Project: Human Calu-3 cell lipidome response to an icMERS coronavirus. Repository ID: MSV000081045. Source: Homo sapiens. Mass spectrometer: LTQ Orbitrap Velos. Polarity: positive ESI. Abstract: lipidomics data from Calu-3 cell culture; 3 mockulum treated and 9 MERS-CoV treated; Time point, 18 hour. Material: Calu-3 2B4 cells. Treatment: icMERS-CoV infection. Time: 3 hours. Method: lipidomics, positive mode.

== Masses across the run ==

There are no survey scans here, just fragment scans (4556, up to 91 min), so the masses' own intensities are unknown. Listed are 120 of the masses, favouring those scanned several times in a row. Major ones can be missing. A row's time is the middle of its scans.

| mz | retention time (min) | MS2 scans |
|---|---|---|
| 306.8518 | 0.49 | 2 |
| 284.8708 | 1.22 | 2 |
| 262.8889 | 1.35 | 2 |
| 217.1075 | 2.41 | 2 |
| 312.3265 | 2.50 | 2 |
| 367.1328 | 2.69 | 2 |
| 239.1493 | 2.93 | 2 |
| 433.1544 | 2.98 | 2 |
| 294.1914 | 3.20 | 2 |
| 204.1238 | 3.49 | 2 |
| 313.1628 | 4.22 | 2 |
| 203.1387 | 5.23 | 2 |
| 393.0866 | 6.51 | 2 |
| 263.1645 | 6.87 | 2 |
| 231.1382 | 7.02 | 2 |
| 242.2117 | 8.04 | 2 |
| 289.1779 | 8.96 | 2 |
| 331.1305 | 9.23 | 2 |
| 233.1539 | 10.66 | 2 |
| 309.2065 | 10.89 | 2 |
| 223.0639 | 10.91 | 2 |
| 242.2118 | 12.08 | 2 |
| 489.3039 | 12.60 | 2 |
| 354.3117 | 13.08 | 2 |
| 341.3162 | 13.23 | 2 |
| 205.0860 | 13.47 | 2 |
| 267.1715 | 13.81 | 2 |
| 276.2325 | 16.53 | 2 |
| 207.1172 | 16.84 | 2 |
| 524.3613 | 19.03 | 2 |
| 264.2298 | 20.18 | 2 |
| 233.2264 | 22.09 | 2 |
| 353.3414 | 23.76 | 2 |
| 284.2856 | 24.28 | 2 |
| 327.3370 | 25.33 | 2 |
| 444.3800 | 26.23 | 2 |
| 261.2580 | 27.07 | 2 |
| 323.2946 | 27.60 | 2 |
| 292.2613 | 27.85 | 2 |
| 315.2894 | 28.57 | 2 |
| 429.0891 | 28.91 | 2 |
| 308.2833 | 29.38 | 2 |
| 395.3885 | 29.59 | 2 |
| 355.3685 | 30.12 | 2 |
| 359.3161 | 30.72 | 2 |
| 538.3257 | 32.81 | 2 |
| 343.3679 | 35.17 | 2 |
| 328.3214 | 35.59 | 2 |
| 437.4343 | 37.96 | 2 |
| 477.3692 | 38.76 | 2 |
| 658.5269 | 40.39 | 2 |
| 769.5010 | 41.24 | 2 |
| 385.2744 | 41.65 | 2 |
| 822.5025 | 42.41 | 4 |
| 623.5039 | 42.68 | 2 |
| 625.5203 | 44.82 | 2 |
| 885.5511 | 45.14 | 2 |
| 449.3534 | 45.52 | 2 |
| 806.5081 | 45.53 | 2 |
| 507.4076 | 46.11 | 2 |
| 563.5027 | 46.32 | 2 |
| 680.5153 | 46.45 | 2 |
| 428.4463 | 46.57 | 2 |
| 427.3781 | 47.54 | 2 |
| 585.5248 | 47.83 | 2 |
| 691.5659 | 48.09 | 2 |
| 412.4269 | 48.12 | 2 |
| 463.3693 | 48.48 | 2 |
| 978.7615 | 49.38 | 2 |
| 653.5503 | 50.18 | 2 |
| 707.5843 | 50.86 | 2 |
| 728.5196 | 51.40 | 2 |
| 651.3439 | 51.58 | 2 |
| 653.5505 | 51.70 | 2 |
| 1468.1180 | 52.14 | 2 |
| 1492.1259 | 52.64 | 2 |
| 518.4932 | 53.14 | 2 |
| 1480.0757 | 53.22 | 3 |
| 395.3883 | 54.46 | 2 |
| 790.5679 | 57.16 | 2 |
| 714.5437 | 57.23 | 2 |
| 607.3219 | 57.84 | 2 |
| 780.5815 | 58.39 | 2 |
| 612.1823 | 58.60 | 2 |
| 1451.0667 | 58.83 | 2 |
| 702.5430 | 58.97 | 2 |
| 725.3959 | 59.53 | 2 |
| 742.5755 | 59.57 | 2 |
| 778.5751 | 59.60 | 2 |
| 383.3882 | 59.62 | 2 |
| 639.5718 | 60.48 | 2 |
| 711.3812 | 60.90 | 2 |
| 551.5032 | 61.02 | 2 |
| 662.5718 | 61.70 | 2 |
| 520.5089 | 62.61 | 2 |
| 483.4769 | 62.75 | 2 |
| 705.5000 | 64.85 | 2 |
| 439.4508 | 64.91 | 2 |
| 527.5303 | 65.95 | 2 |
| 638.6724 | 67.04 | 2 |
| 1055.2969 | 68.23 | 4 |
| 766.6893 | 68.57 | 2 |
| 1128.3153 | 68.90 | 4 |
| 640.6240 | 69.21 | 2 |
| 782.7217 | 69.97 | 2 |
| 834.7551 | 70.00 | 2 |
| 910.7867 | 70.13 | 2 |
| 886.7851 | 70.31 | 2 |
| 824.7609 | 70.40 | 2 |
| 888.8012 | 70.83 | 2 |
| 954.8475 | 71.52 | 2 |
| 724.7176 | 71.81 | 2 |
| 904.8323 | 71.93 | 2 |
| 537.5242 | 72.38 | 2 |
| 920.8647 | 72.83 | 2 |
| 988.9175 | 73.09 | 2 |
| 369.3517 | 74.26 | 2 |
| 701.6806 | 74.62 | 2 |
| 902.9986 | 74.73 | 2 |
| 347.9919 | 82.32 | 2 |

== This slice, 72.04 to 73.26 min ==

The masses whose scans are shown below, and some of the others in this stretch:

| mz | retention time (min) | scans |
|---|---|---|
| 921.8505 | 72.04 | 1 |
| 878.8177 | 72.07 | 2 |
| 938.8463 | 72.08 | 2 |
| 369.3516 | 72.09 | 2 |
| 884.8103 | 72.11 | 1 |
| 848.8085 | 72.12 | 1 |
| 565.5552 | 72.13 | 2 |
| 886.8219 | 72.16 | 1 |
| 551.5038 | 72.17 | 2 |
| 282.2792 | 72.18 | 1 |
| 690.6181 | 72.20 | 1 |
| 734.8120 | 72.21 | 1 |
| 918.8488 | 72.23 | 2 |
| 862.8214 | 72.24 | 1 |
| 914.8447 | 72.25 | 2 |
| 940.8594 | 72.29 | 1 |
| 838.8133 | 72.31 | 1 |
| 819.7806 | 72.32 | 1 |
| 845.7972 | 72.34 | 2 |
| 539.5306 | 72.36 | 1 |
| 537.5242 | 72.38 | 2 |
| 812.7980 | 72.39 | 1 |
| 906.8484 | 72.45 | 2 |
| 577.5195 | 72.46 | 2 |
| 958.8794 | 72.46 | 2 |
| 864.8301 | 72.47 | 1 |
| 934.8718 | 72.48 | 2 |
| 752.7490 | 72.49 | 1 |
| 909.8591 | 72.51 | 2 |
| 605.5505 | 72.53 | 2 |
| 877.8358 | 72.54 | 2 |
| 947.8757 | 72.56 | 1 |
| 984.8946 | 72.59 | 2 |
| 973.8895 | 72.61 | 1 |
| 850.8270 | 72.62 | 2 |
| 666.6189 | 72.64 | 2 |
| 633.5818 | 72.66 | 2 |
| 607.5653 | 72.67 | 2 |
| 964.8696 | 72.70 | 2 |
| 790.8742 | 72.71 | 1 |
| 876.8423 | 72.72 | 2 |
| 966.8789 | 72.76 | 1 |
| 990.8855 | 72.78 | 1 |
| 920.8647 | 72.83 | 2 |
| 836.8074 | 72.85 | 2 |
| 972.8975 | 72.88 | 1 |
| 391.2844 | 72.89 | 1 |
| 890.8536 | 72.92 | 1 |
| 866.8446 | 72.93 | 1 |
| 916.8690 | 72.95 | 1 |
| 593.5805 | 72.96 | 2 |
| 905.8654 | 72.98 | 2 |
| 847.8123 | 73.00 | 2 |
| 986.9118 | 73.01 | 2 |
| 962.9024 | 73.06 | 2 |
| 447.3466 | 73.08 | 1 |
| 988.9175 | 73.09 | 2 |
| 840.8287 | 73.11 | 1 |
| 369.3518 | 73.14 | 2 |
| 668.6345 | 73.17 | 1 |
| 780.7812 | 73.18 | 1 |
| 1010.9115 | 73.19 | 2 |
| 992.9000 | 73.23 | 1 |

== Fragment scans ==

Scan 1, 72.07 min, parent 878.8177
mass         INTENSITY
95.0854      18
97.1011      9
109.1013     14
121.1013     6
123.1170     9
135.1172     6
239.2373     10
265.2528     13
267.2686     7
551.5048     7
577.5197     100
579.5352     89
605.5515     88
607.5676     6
Level 3: TG 52:1 | C55H104O6 | [M+NH4]+. Sum composition; the individual chains are not resolved.
Peak formulas, by exact mass: m/z 95.0854 C7H11+ | m/z 97.1011 C7H13+ | m/z 109.1013 C8H13+ | m/z 121.1013 C9H13+ | m/z 123.1170 C9H15+ | m/z 135.1172 C10H15+ | m/z 239.2373 C16H31O+ | m/z 265.2528 C18H33O+ | m/z 267.2686 C18H35O+ | m/z 551.5048 C35H67O4+ | m/z 577.5197 C37H69O4+ | m/z 579.5352 C37H71O4+ | m/z 605.5515 C39H73O4+ | m/z 607.5676 C39H75O4+

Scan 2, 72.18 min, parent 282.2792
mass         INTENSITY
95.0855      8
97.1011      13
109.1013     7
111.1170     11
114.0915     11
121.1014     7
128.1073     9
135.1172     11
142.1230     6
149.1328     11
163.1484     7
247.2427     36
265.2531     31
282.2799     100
Ion formula C18H36NO+; adduct and structure open. (p = 1.00). Class: Fatty Acyls.
Peak formulas, by exact mass: m/z 95.0855 C7H11+ | m/z 97.1011 C7H13+ | m/z 109.1013 C8H13+ | m/z 111.1170 C8H15+ | m/z 114.0915 C6H12NO+ | m/z 121.1014 C9H13+ | m/z 128.1073 C7H14NO+ | m/z 135.1172 C10H15+ | m/z 142.1230 C8H16NO+ | m/z 149.1328 C11H17+ | m/z 247.2427 C18H31+ loss of H2O + NH3 | m/z 265.2531 C18H33O+ loss of NH3 | m/z 282.2799 C18H36NO+ (precursor)

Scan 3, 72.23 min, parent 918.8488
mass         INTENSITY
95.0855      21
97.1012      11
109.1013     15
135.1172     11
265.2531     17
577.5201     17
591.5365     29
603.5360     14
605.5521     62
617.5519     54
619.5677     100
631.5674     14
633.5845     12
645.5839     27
Level 3: TG 55:2 | C58H108O6 | [M+NH4]+.
Peak formulas, by exact mass: m/z 95.0855 C7H11+ | m/z 97.1012 C7H13+ | m/z 109.1013 C8H13+ | m/z 135.1172 C10H15+ | m/z 265.2531 C18H33O+ | m/z 577.5201 C37H69O4+ | m/z 591.5365 C38H71O4+ | m/z 603.5360 C39H71O4+ | m/z 605.5521 C39H73O4+ | m/z 617.5519 C40H73O4+ | m/z 619.5677 C40H75O4+ | m/z 631.5674 C41H75O4+ | m/z 633.5845 C41H77O4+ | m/z 645.5839 C42H77O4+

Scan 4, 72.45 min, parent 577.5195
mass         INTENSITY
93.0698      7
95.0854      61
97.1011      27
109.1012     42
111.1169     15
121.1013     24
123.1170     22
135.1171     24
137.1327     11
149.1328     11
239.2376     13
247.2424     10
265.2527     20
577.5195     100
Ion formula C37H69O4+; adduct and structure open. (p = 1.00). Class: Glycerolipids.
Peak formulas, by exact mass: m/z 93.0698 C7H9+ | m/z 95.0854 C7H11+ | m/z 97.1011 C7H13+ | m/z 109.1012 C8H13+ | m/z 111.1169 C8H15+ | m/z 121.1013 C9H13+ | m/z 123.1170 C9H15+ | m/z 135.1171 C10H15+ | m/z 137.1327 C10H17+ | m/z 149.1328 C11H17+ | m/z 239.2376 C16H31O+ | m/z 247.2424 C18H31+ | m/z 265.2527 C18H33O+ | m/z 577.5195 C37H69O4+ (precursor)

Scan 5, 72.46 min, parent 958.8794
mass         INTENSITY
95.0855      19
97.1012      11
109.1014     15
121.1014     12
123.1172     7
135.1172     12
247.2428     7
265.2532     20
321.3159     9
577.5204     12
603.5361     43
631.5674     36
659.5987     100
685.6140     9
[M+NH4]+ of TG 58:3, C61H112O6 (rule-based lipid annotation). Only the total of carbons and double bonds is known.
Peak formulas, by exact mass: m/z 95.0855 C7H11+ | m/z 97.1012 C7H13+ | m/z 109.1014 C8H13+ | m/z 121.1014 C9H13+ | m/z 123.1172 C9H15+ | m/z 135.1172 C10H15+ | m/z 247.2428 C18H31+ | m/z 265.2532 C18H33O+ | m/z 321.3159 C22H41O+ | m/z 577.5204 C37H69O4+ | m/z 603.5361 C39H71O4+ | m/z 631.5674 C41H75O4+ | m/z 659.5987 C43H79O4+ | m/z 685.6140 C45H81O4+

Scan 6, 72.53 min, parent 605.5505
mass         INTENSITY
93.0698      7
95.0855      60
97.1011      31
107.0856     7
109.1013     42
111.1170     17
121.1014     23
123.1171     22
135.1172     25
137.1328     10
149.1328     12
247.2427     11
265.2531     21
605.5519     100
Ion C39H73O4+, likely [M+H-H2O]+ of C39H74O5; structure open. (p = 0.95). Class: Glycerolipids.
Peak formulas, by exact mass: m/z 93.0698 C7H9+ | m/z 95.0855 C7H11+ | m/z 97.1011 C7H13+ | m/z 107.0856 C8H11+ | m/z 109.1013 C8H13+ | m/z 111.1170 C8H15+ | m/z 121.1014 C9H13+ | m/z 123.1171 C9H15+ | m/z 135.1172 C10H15+ | m/z 137.1328 C10H17+ | m/z 149.1328 C11H17+ | m/z 247.2427 C18H31+ | m/z 265.2531 C18H33O+ | m/z 605.5519 C39H73O4+ (precursor)

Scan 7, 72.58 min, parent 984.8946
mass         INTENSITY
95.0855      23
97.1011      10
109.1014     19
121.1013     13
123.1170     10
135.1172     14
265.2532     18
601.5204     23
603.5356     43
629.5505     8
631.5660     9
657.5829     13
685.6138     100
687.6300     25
Lipid: TG 60:4 (C63H114O6, [M+NH4]+). Only the total of carbons and double bonds is known.
Peak formulas, by exact mass: m/z 95.0855 C7H11+ | m/z 97.1011 C7H13+ | m/z 109.1014 C8H13+ | m/z 121.1013 C9H13+ | m/z 123.1170 C9H15+ | m/z 135.1172 C10H15+ | m/z 265.2532 C18H33O+ | m/z 601.5204 C39H69O4+ | m/z 603.5356 C39H71O4+ | m/z 629.5505 C41H73O4+ | m/z 631.5660 C41H75O4+ | m/z 657.5829 C43H77O4+ | m/z 685.6138 C45H81O4+ | m/z 687.6300 C45H83O4+

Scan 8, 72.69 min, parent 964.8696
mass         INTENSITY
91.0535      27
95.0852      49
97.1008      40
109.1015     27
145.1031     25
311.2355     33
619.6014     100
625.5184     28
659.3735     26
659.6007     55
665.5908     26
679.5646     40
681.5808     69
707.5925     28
Ion formula C63H114NO5+; adduct and structure open. (p = 0.94).
Peak formulas, by exact mass: m/z 91.0535 C7H7+ | m/z 95.0852 C7H11+ | m/z 97.1008 C7H13+ | m/z 109.1015 C8H13+ | m/z 619.6014 C41H79O3+ | m/z 625.5184 C41H69O4+ | m/z 679.5646 C45H75O4+ | m/z 681.5808 C45H77O4+

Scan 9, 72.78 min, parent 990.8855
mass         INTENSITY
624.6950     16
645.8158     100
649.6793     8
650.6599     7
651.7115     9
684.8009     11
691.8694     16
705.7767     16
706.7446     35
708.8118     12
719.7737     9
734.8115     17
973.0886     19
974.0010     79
Tentative composition C65H116NO5+. This scan alone may not settle the call.

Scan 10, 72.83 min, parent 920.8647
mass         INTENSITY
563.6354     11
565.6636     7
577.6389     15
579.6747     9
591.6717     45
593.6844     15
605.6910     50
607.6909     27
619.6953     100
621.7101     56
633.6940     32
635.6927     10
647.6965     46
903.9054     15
Tentative composition C58H114NO6+.

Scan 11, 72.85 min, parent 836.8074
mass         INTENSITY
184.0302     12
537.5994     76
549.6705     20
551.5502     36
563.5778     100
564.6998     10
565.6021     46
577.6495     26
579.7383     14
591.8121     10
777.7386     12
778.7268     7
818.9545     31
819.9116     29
Tentative composition C53H106NO5+.

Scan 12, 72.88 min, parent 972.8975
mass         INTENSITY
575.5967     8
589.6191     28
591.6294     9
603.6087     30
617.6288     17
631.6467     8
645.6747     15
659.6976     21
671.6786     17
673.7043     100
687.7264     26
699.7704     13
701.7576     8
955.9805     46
Tentative composition C62H118NO6+. This scan alone may not settle the call.

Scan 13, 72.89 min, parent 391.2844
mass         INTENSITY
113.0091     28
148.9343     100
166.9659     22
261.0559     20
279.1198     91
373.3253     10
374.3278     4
Tentative composition C24H39O4+. This scan alone may not settle the call. Some main peaks are unassigned, so the spectrum may be mixed.

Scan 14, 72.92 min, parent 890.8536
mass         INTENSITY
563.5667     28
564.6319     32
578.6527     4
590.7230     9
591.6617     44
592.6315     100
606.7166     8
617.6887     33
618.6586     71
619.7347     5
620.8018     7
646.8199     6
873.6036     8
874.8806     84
Tentative composition C57H112NO5+.

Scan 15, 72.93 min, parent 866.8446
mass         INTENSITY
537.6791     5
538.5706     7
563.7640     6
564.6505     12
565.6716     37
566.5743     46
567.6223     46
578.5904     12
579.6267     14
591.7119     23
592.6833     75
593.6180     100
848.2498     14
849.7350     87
Tentative composition C55H110NO5+. The selected precursor is its M+2 isotope peak.

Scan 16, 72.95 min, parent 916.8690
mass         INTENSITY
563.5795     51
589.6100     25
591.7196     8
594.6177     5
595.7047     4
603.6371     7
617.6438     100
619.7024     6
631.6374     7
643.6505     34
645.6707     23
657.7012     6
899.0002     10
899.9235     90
Tentative composition C59H114NO5+. This scan alone may not settle the call.

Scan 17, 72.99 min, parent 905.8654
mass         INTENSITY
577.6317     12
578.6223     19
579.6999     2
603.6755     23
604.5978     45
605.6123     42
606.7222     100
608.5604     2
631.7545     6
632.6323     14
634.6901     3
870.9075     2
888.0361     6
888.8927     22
Tentative composition C57H113N2O5+. This scan alone may not settle the call.

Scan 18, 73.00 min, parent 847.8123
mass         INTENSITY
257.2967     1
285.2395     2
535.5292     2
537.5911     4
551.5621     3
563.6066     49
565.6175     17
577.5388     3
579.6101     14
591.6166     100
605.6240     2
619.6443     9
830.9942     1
Tentative composition C55H107O5+. This scan alone may not settle the call. Some main peaks are unassigned, so the spectrum may be mixed.

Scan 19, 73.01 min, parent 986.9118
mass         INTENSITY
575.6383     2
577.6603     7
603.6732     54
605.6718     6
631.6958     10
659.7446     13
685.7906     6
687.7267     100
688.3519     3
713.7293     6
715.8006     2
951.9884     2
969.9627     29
Tentative composition C63H120NO6+. (p = 0.75).
Peak formulas, by exact mass: m/z 659.7446 C47H95+

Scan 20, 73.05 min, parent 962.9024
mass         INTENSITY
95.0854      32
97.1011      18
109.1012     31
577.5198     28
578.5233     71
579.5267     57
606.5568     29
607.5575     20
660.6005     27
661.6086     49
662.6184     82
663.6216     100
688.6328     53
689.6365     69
Tentative composition C61H118NO6+. The selected precursor is its M+2 isotope peak.

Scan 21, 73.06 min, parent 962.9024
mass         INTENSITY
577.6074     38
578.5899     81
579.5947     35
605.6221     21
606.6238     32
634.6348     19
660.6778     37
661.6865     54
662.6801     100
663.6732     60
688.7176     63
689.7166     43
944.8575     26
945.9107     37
Ion formula C61H118NO6+; adduct and structure open. (p = 0.93) Class: Glycerolipids. The selected precursor is its M+2 isotope peak.

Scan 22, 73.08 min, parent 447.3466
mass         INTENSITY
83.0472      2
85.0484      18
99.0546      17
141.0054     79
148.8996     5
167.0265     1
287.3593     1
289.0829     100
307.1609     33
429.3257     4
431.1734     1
Tentative composition C28H47O4+. This scan alone may not settle the call. Some main peaks are unassigned, so the spectrum may be mixed.

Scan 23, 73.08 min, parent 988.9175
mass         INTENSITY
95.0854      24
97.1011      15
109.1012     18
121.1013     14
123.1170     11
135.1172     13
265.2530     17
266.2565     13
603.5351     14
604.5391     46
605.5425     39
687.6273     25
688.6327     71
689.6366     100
Tentative composition C63H120NO6+. The selected precursor is its M+2 isotope peak.

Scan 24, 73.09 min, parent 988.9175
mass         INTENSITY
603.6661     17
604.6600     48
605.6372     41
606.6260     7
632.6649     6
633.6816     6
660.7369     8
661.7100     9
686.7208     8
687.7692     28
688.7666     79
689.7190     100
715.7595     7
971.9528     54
Tentative composition C63H120NO6+. The selected precursor is its M+2 isotope peak.

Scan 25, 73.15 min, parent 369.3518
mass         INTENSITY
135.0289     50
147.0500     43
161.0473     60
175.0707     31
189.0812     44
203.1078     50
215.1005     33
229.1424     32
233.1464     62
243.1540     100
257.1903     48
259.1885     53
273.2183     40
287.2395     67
Ion formula C27H45+; adduct and structure open. This scan alone may not settle the call. Some main peaks are unassigned, so the spectrum may be mixed.

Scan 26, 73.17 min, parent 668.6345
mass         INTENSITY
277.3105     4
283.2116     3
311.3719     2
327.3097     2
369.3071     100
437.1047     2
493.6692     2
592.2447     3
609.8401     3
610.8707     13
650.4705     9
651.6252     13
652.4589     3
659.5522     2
Ion formula C45H82NO2+; adduct and structure open. This scan alone may not settle the call. Some main peaks are unassigned, so the spectrum may be mixed.

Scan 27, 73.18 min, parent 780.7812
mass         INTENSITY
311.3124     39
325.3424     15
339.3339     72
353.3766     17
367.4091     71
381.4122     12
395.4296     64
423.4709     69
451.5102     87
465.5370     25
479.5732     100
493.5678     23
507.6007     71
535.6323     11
Tentative composition C50H102NO4+. This scan alone may not settle the call. Some main peaks are unassigned, so the spectrum may be mixed.

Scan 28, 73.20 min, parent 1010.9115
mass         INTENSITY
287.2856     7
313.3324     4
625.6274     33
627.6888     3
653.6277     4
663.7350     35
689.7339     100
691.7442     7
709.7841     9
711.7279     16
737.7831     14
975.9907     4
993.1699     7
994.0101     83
Tentative composition C65H120NO6+.

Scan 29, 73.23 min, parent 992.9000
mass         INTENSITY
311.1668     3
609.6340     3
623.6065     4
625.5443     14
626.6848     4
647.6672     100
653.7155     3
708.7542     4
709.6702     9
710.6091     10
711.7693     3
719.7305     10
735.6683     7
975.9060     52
Tentative composition C65H118NO5+. This scan alone may not settle the call.

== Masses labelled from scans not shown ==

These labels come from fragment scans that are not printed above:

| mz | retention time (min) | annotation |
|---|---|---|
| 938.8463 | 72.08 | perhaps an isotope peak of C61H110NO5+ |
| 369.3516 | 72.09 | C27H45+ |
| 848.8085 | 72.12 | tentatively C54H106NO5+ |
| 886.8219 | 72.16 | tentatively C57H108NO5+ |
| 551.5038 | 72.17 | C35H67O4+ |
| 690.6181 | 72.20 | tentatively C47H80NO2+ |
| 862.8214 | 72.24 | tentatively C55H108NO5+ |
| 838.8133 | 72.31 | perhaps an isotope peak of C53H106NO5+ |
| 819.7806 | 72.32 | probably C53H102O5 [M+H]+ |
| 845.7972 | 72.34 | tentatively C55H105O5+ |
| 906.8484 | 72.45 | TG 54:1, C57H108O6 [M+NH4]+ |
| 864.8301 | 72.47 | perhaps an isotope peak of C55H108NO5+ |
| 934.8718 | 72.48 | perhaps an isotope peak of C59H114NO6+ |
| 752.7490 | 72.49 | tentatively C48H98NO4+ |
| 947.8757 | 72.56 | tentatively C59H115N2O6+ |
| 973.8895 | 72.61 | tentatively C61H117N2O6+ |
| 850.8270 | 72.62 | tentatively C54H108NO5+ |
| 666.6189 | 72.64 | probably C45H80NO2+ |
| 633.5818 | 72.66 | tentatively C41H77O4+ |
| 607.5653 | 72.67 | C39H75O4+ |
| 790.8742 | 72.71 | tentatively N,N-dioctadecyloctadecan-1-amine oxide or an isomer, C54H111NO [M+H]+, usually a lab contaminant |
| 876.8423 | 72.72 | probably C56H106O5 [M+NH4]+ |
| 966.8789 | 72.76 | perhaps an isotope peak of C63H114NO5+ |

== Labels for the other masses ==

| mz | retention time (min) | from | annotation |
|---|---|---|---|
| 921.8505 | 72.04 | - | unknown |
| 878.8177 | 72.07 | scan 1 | TG 52:1, C55H104O6 [M+NH4]+ |
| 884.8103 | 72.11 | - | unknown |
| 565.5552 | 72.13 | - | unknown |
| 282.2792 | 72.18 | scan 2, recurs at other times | C18H36NO+ (perhaps background, or a peak's tail) |
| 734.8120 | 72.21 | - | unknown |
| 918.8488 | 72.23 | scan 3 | TG 55:2, C58H108O6 [M+NH4]+ |
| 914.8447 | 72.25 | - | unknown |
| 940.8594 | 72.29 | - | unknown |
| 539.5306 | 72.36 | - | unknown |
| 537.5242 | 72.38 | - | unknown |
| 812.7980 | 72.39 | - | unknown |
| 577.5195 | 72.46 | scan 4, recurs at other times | C37H69O4+ (perhaps background, or a peak's tail) |
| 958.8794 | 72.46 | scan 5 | TG 58:3, C61H112O6 [M+NH4]+ |
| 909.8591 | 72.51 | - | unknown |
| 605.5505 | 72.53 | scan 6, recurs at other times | probably C39H74O5 [M+H-H2O]+ (perhaps background, or a peak's tail) |
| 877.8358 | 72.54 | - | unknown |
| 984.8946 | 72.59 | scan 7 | TG 60:4, C63H114O6 [M+NH4]+ |
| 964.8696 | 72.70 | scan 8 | C63H114NO5+ |
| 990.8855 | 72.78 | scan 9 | tentatively C65H116NO5+ |
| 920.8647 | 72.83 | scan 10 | tentatively C58H114NO6+ |
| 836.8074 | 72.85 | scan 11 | tentatively C53H106NO5+ |
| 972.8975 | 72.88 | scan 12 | tentatively C62H118NO6+ |
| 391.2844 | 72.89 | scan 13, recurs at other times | tentatively C24H39O4+ (the spectrum may be mixed) (perhaps background, or a peak's tail) |
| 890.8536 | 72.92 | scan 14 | tentatively C57H112NO5+ |
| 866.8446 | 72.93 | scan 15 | perhaps an isotope peak of C55H110NO5+ |
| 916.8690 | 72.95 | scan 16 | tentatively C59H114NO5+ |
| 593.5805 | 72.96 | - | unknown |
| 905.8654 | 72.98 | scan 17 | tentatively C57H113N2O5+ |
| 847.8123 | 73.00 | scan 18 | tentatively C55H107O5+ (the spectrum may be mixed) |
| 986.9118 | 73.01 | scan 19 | tentatively C63H120NO6+ |
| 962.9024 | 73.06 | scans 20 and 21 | perhaps an isotope peak of C61H118NO6+ |
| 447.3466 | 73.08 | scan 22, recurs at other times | tentatively C28H47O4+ (the spectrum may be mixed) (perhaps background, or a peak's tail) |
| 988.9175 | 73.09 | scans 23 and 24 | perhaps an isotope peak of C63H120NO6+ |
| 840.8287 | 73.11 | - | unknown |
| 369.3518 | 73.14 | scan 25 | probably C27H45+ (the spectrum may be mixed) |
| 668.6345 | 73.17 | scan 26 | probably C45H82NO2+ (the spectrum may be mixed) |
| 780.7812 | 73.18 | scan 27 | tentatively C50H102NO4+ (the spectrum may be mixed) |
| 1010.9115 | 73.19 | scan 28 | tentatively C65H120NO6+ |
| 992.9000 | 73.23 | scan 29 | tentatively C65H118NO5+ |